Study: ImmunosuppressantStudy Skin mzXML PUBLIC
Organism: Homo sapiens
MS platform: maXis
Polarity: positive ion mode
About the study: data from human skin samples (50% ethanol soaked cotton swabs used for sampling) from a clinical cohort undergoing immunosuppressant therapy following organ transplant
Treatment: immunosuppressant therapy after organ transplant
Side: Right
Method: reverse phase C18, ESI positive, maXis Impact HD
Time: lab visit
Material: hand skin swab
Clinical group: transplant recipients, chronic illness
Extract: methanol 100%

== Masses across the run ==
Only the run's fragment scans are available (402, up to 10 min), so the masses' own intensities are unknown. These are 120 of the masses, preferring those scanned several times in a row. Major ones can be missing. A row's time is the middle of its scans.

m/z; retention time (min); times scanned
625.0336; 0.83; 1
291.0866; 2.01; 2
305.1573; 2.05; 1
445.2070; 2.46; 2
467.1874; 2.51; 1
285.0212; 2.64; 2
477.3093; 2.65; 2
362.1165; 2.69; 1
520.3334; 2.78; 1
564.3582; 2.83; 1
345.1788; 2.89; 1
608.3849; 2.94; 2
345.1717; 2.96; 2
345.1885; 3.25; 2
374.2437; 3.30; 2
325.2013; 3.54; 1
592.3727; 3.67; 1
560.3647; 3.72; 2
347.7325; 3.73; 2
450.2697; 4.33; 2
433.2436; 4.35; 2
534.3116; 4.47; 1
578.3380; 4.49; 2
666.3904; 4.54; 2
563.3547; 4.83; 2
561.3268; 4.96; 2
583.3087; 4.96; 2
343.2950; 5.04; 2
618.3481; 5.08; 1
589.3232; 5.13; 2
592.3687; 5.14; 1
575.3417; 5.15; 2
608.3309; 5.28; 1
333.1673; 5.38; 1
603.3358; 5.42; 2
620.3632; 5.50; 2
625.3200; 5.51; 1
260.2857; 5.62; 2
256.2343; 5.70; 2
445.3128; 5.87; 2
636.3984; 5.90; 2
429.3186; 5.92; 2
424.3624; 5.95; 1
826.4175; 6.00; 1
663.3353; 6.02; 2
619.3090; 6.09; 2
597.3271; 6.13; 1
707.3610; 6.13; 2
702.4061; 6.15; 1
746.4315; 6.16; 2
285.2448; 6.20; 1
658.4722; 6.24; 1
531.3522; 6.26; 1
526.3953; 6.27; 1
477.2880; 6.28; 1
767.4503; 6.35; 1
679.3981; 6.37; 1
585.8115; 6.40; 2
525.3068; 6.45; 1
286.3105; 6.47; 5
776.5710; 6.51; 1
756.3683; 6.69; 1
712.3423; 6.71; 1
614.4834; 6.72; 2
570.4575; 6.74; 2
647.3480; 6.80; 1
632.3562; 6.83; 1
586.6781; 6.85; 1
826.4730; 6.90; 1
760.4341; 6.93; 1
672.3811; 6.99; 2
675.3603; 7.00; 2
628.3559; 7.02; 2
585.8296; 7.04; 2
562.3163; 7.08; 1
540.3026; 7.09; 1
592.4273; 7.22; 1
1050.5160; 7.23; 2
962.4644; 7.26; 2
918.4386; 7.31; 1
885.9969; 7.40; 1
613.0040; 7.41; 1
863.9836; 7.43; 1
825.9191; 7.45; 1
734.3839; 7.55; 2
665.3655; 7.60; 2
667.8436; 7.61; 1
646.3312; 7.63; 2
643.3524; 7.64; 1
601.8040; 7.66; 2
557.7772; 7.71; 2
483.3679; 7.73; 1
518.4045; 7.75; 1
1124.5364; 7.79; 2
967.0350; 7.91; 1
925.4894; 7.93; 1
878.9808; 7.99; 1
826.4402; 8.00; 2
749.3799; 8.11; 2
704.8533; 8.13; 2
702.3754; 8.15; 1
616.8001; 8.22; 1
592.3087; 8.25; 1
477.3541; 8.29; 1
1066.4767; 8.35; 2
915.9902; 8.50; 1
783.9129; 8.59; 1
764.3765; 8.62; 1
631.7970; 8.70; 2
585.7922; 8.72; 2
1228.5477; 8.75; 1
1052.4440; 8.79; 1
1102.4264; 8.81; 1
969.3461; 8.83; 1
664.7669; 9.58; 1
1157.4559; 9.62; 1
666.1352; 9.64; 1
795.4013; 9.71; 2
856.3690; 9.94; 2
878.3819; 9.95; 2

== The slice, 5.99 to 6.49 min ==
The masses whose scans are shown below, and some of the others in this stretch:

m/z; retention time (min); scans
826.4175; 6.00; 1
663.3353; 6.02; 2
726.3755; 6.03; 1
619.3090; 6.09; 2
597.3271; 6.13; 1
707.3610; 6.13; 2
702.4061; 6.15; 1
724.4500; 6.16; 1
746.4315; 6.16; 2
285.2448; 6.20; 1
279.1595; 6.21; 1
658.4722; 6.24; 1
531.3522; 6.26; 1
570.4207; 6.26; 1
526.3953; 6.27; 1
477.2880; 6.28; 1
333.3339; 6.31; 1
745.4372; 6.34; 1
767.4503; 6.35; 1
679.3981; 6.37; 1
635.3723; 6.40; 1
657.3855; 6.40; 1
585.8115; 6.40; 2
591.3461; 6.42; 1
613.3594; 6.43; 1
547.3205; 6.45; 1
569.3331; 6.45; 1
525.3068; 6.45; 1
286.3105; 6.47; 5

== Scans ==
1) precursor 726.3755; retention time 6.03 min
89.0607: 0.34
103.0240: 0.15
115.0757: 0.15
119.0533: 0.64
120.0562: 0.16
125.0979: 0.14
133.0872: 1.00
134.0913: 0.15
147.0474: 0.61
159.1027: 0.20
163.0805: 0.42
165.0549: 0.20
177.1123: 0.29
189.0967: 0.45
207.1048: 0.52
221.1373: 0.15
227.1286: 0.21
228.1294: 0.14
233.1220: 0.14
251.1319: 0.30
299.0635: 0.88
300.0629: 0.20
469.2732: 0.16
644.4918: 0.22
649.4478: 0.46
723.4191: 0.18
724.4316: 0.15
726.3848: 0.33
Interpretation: Low-mass fragments fit 115.0757 C6H11O2+, 89.0607 C4H9O2+. Possible markers: 89.0607 (polyethylene glycol unit).

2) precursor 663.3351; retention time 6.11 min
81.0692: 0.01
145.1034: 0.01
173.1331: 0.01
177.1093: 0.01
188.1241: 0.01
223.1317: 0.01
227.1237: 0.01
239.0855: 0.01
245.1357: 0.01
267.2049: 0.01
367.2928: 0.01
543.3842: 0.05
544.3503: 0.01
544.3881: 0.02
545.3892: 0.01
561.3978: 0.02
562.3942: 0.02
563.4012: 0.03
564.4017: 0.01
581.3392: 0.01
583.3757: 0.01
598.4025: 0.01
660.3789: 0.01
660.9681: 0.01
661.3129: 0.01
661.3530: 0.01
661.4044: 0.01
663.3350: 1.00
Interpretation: Neutral losses: SO3 to 583.3757. Low-mass fragments fit 173.1331 C13H17+, 81.0692 C6H9+.

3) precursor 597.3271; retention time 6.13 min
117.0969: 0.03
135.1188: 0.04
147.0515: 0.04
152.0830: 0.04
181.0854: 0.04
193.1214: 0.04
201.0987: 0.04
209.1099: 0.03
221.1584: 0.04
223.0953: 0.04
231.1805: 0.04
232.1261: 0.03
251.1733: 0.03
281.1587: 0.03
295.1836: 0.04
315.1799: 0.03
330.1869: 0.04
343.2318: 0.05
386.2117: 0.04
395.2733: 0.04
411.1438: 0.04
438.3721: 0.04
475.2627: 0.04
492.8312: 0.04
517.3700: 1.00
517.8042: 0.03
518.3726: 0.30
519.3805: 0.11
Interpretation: Tentatively CCCCCCCCCCCCOCCOCCOCCOCCOCCOCCOCCOS(=O)(=O)O or a related isomer (C26H54O11S, [M+Na]+). Likely class: Organic sulfuric acids and derivatives. This scan alone may not settle the call.
Peak formulas, by exact mass: m/z 517.3700 C26H54NaO8+ (loss of SO3); m/z 221.1584 C11H25O2S+

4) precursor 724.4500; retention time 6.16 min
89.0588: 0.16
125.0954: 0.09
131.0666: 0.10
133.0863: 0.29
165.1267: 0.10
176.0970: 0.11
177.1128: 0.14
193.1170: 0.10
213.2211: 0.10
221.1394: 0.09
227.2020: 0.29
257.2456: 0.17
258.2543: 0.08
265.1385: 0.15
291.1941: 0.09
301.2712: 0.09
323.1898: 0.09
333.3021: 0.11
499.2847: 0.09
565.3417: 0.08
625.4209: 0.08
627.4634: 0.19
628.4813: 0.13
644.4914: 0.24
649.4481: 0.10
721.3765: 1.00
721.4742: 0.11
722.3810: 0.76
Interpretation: Neutral losses: SO3 to 644.4914. Low-mass fragments fit 89.0588 C4H9O2+. Possible markers: 89.0588 (polyethylene glycol unit).

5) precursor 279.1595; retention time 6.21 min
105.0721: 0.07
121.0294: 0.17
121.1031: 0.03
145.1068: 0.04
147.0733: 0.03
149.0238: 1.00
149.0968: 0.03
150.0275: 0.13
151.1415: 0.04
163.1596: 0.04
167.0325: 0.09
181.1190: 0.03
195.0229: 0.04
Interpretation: Ion C16H23O4+, likely [M+H]+ of C16H22O4; structure open. Likely class: Benzene and substituted derivatives.
Chance of each structure for C16H22O4 [M+H]+: Diisobutyl phthalate, CC(C)COC(=O)c1ccccc1C(=O)OCC(C)C (9%); Dibutyl phthalate, CCCCOC(=O)c1ccccc1C(=O)OCCCC (7%); other (84%)
Peak formulas, by exact mass: m/z 149.0238 C8H5O3+; m/z 121.0294 C7H5O2+

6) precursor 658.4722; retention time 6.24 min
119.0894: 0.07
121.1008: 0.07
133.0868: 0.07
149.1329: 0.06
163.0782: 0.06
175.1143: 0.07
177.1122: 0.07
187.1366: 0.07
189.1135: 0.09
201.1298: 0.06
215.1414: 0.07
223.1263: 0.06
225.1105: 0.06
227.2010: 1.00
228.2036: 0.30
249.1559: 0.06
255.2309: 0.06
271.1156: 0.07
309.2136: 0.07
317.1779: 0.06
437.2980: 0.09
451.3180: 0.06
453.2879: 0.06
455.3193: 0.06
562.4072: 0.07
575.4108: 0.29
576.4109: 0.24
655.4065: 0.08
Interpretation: Ion formula probably C32H68NO12+.
Peak formulas, by exact mass: m/z 576.4109 C30H58NO9+; m/z 455.3193 C22H47O9+; m/z 255.2309 C16H31O2+; m/z 227.2010 C14H27O2+; m/z 149.1329 C11H17+; m/z 121.1008 C9H13+

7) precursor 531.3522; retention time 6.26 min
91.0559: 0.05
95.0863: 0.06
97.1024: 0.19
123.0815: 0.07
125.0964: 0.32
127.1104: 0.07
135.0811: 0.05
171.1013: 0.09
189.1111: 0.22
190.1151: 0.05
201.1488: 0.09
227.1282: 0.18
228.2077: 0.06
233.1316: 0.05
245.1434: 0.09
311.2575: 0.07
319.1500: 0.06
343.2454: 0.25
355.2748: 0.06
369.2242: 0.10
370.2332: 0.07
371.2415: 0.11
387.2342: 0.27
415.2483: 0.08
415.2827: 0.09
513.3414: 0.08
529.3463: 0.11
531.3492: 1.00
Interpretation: Composition C28H51O9+; not identified further. This scan alone may not settle the call.

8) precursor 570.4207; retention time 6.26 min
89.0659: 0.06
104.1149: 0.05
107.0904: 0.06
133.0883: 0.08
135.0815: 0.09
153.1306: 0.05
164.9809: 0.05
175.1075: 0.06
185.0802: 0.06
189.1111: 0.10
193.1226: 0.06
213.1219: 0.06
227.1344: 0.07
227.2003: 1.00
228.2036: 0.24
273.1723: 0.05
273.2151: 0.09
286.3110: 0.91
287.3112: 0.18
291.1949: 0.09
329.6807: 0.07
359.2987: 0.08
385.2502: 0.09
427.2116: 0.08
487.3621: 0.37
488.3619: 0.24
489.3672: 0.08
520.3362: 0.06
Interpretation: Ion formula probably C28H60NO10+.
Peak formulas, by exact mass: m/z 487.3621 C27H51O7+; m/z 291.1949 C18H27O3+; m/z 286.3110 C18H40NO+; m/z 227.2003 C14H27O2+; m/z 193.1226 C12H17O2+; m/z 189.1111 C9H17O4+; m/z 185.0802 C9H13O4+; m/z 135.0815 C9H11O+

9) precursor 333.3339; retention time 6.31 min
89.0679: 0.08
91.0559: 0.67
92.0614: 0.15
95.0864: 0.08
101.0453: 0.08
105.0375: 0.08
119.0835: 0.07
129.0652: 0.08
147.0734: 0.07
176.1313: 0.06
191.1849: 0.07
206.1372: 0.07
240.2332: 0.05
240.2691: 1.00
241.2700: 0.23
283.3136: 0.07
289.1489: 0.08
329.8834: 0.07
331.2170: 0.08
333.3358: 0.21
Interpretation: Low-mass fragments fit 129.0652 C5H9N2O2+, 95.0864 C7H11+.

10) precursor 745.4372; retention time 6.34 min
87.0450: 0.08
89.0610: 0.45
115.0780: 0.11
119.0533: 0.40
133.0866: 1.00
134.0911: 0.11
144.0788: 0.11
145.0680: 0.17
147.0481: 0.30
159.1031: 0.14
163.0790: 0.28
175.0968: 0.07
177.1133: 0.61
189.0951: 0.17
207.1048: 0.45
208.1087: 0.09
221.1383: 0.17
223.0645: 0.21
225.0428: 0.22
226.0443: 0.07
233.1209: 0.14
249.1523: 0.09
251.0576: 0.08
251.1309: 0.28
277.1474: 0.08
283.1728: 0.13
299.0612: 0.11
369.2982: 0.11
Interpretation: Low-mass fragments fit 87.0450 C4H7O2+.

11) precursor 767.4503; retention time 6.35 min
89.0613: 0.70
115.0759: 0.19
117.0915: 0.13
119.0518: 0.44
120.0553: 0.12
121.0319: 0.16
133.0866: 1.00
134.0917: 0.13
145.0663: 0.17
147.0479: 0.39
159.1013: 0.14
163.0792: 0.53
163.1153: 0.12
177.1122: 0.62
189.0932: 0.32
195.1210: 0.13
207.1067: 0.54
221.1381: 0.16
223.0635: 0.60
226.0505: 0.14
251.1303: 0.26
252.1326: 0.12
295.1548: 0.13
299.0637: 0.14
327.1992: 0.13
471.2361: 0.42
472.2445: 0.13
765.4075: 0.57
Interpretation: Low-mass fragments fit 117.0915 C6H13O2+, 115.0759 C6H11O2+.

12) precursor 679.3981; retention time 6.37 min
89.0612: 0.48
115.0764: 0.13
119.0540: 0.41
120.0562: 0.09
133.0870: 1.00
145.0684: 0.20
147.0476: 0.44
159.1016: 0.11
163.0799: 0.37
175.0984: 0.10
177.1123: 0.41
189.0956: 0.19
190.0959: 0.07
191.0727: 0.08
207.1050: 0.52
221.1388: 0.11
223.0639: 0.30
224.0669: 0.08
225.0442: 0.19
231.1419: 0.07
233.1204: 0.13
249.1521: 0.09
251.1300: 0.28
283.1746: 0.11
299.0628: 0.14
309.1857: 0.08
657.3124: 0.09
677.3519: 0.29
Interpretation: Low-mass fragments fit 115.0764 C6H11O2+.

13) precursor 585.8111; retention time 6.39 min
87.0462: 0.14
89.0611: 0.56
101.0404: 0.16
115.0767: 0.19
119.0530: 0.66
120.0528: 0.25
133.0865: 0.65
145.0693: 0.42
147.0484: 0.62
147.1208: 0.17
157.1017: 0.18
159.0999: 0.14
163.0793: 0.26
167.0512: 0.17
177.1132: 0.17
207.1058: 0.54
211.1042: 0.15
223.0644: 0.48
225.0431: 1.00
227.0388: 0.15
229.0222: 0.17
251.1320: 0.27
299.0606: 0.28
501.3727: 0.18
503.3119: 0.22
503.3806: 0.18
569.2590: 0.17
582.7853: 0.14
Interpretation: Low-mass fragments fit 157.1017 C12H13+.

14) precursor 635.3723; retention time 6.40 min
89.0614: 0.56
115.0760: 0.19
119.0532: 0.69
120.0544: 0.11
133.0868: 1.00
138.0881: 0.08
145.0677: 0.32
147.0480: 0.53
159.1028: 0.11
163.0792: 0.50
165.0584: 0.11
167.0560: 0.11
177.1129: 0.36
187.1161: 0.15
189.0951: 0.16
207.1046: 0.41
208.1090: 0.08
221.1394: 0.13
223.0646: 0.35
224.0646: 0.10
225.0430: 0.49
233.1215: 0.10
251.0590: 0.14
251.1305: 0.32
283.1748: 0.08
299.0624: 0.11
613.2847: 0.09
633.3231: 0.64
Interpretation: Low-mass fragments fit 115.0760 C6H11O2+.

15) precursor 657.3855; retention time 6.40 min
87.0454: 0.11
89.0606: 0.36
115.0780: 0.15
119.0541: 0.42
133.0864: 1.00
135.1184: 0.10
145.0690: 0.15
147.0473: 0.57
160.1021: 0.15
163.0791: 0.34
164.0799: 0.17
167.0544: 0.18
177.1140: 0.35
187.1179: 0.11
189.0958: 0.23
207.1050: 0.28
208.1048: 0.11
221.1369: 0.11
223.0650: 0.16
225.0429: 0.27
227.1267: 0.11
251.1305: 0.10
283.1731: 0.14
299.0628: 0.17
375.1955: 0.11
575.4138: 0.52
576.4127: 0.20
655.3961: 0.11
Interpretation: Low-mass fragments fit 89.0606 C4H9O2+. Possible markers: 89.0606 (polyethylene glycol unit).

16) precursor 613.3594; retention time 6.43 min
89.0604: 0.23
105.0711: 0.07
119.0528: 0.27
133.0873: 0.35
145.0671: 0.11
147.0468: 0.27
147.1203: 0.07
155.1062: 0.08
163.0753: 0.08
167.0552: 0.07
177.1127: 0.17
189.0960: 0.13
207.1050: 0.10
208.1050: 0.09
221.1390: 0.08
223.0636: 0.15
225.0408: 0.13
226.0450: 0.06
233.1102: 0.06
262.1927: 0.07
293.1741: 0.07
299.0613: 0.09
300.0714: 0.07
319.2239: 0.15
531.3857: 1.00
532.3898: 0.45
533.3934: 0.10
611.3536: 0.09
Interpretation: Low-mass fragments fit 89.0604 C4H9O2+. Possible markers: 89.0604 (polyethylene glycol unit).

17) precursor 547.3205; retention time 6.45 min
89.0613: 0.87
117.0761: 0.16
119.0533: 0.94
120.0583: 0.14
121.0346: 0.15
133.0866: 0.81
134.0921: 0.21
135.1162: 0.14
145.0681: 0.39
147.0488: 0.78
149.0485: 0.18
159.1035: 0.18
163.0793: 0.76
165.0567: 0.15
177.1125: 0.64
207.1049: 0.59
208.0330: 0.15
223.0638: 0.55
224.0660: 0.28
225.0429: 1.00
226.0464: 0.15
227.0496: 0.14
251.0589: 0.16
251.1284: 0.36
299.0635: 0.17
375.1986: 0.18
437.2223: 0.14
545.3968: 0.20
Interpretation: Low-mass fragments fit 135.1162 C10H15+.

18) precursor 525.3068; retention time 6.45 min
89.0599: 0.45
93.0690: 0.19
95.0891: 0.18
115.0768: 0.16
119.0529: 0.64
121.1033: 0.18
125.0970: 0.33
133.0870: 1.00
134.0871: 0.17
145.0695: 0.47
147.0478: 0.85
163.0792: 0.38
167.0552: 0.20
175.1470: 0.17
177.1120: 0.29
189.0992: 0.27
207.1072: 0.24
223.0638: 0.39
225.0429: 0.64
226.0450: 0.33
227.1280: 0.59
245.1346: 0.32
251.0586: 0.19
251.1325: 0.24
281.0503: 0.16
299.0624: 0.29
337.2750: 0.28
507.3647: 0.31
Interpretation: Low-mass fragments fit 125.0970 C8H13O+, 89.0599 C4H9O2+. Possible markers: 89.0599 (polyethylene glycol unit).

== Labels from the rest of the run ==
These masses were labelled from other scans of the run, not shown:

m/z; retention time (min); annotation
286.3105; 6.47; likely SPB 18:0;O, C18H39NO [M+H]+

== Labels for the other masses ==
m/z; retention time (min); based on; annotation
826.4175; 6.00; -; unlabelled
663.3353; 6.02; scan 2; unlabelled
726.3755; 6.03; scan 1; unlabelled
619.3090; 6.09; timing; probably [M+2Na-H]+ of the molecule that gives 597.3271 (tentatively CCCCCCCCCCCCOCCOCCOCCOCCOCCOCCOCCOS(=O)(=O)O or an isomer), usually a lab contaminant
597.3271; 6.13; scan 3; tentatively CCCCCCCCCCCCOCCOCCOCCOCCOCCOCCOCCOS(=O)(=O)O or an isomer, C26H54O11S [M+Na]+, usually a lab contaminant
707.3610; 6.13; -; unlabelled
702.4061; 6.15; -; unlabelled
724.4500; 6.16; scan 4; unlabelled
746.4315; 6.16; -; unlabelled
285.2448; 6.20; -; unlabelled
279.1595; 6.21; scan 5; probably C16H22O4 [M+H]+
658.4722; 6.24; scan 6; tentatively C32H68NO12+
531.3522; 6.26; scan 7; probably C28H51O9+
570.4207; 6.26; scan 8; tentatively C28H60NO10+
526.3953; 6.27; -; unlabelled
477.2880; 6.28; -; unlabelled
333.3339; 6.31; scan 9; unlabelled
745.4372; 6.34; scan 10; unlabelled
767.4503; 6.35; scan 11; unlabelled
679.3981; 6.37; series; likely a PEG-type polymer or detergent, one of a series 44.026 Da apart in neutral mass
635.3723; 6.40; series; likely a PEG-type polymer or detergent, one of a series 44.026 Da apart in neutral mass
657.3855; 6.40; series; likely a PEG-type polymer or detergent, one of a series 44.026 Da apart in neutral mass
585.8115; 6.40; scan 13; unlabelled
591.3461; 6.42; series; likely a PEG-type polymer or detergent, one of a series 44.026 Da apart in neutral mass
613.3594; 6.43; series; likely a PEG-type polymer or detergent, one of a series 44.026 Da apart in neutral mass
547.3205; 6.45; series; likely a PEG-type polymer or detergent, one of a series 44.026 Da apart in neutral mass
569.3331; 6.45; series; likely a PEG-type polymer or detergent, one of a series 44.026 Da apart in neutral mass
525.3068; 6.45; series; likely a PEG-type polymer or detergent, one of a series 44.026 Da apart in neutral mass

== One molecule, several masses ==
- At 6.13 min, 2 masses probably come from one molecule, tentatively CCCCCCCCCCCCOCCOCCOCCOCCOCCOCCOCCOS(=O)(=O)O or an isomer (C26H54O11S), usually a lab contaminant: 597.3271 [M+Na]+ and 619.3090 [M+2Na-H]+.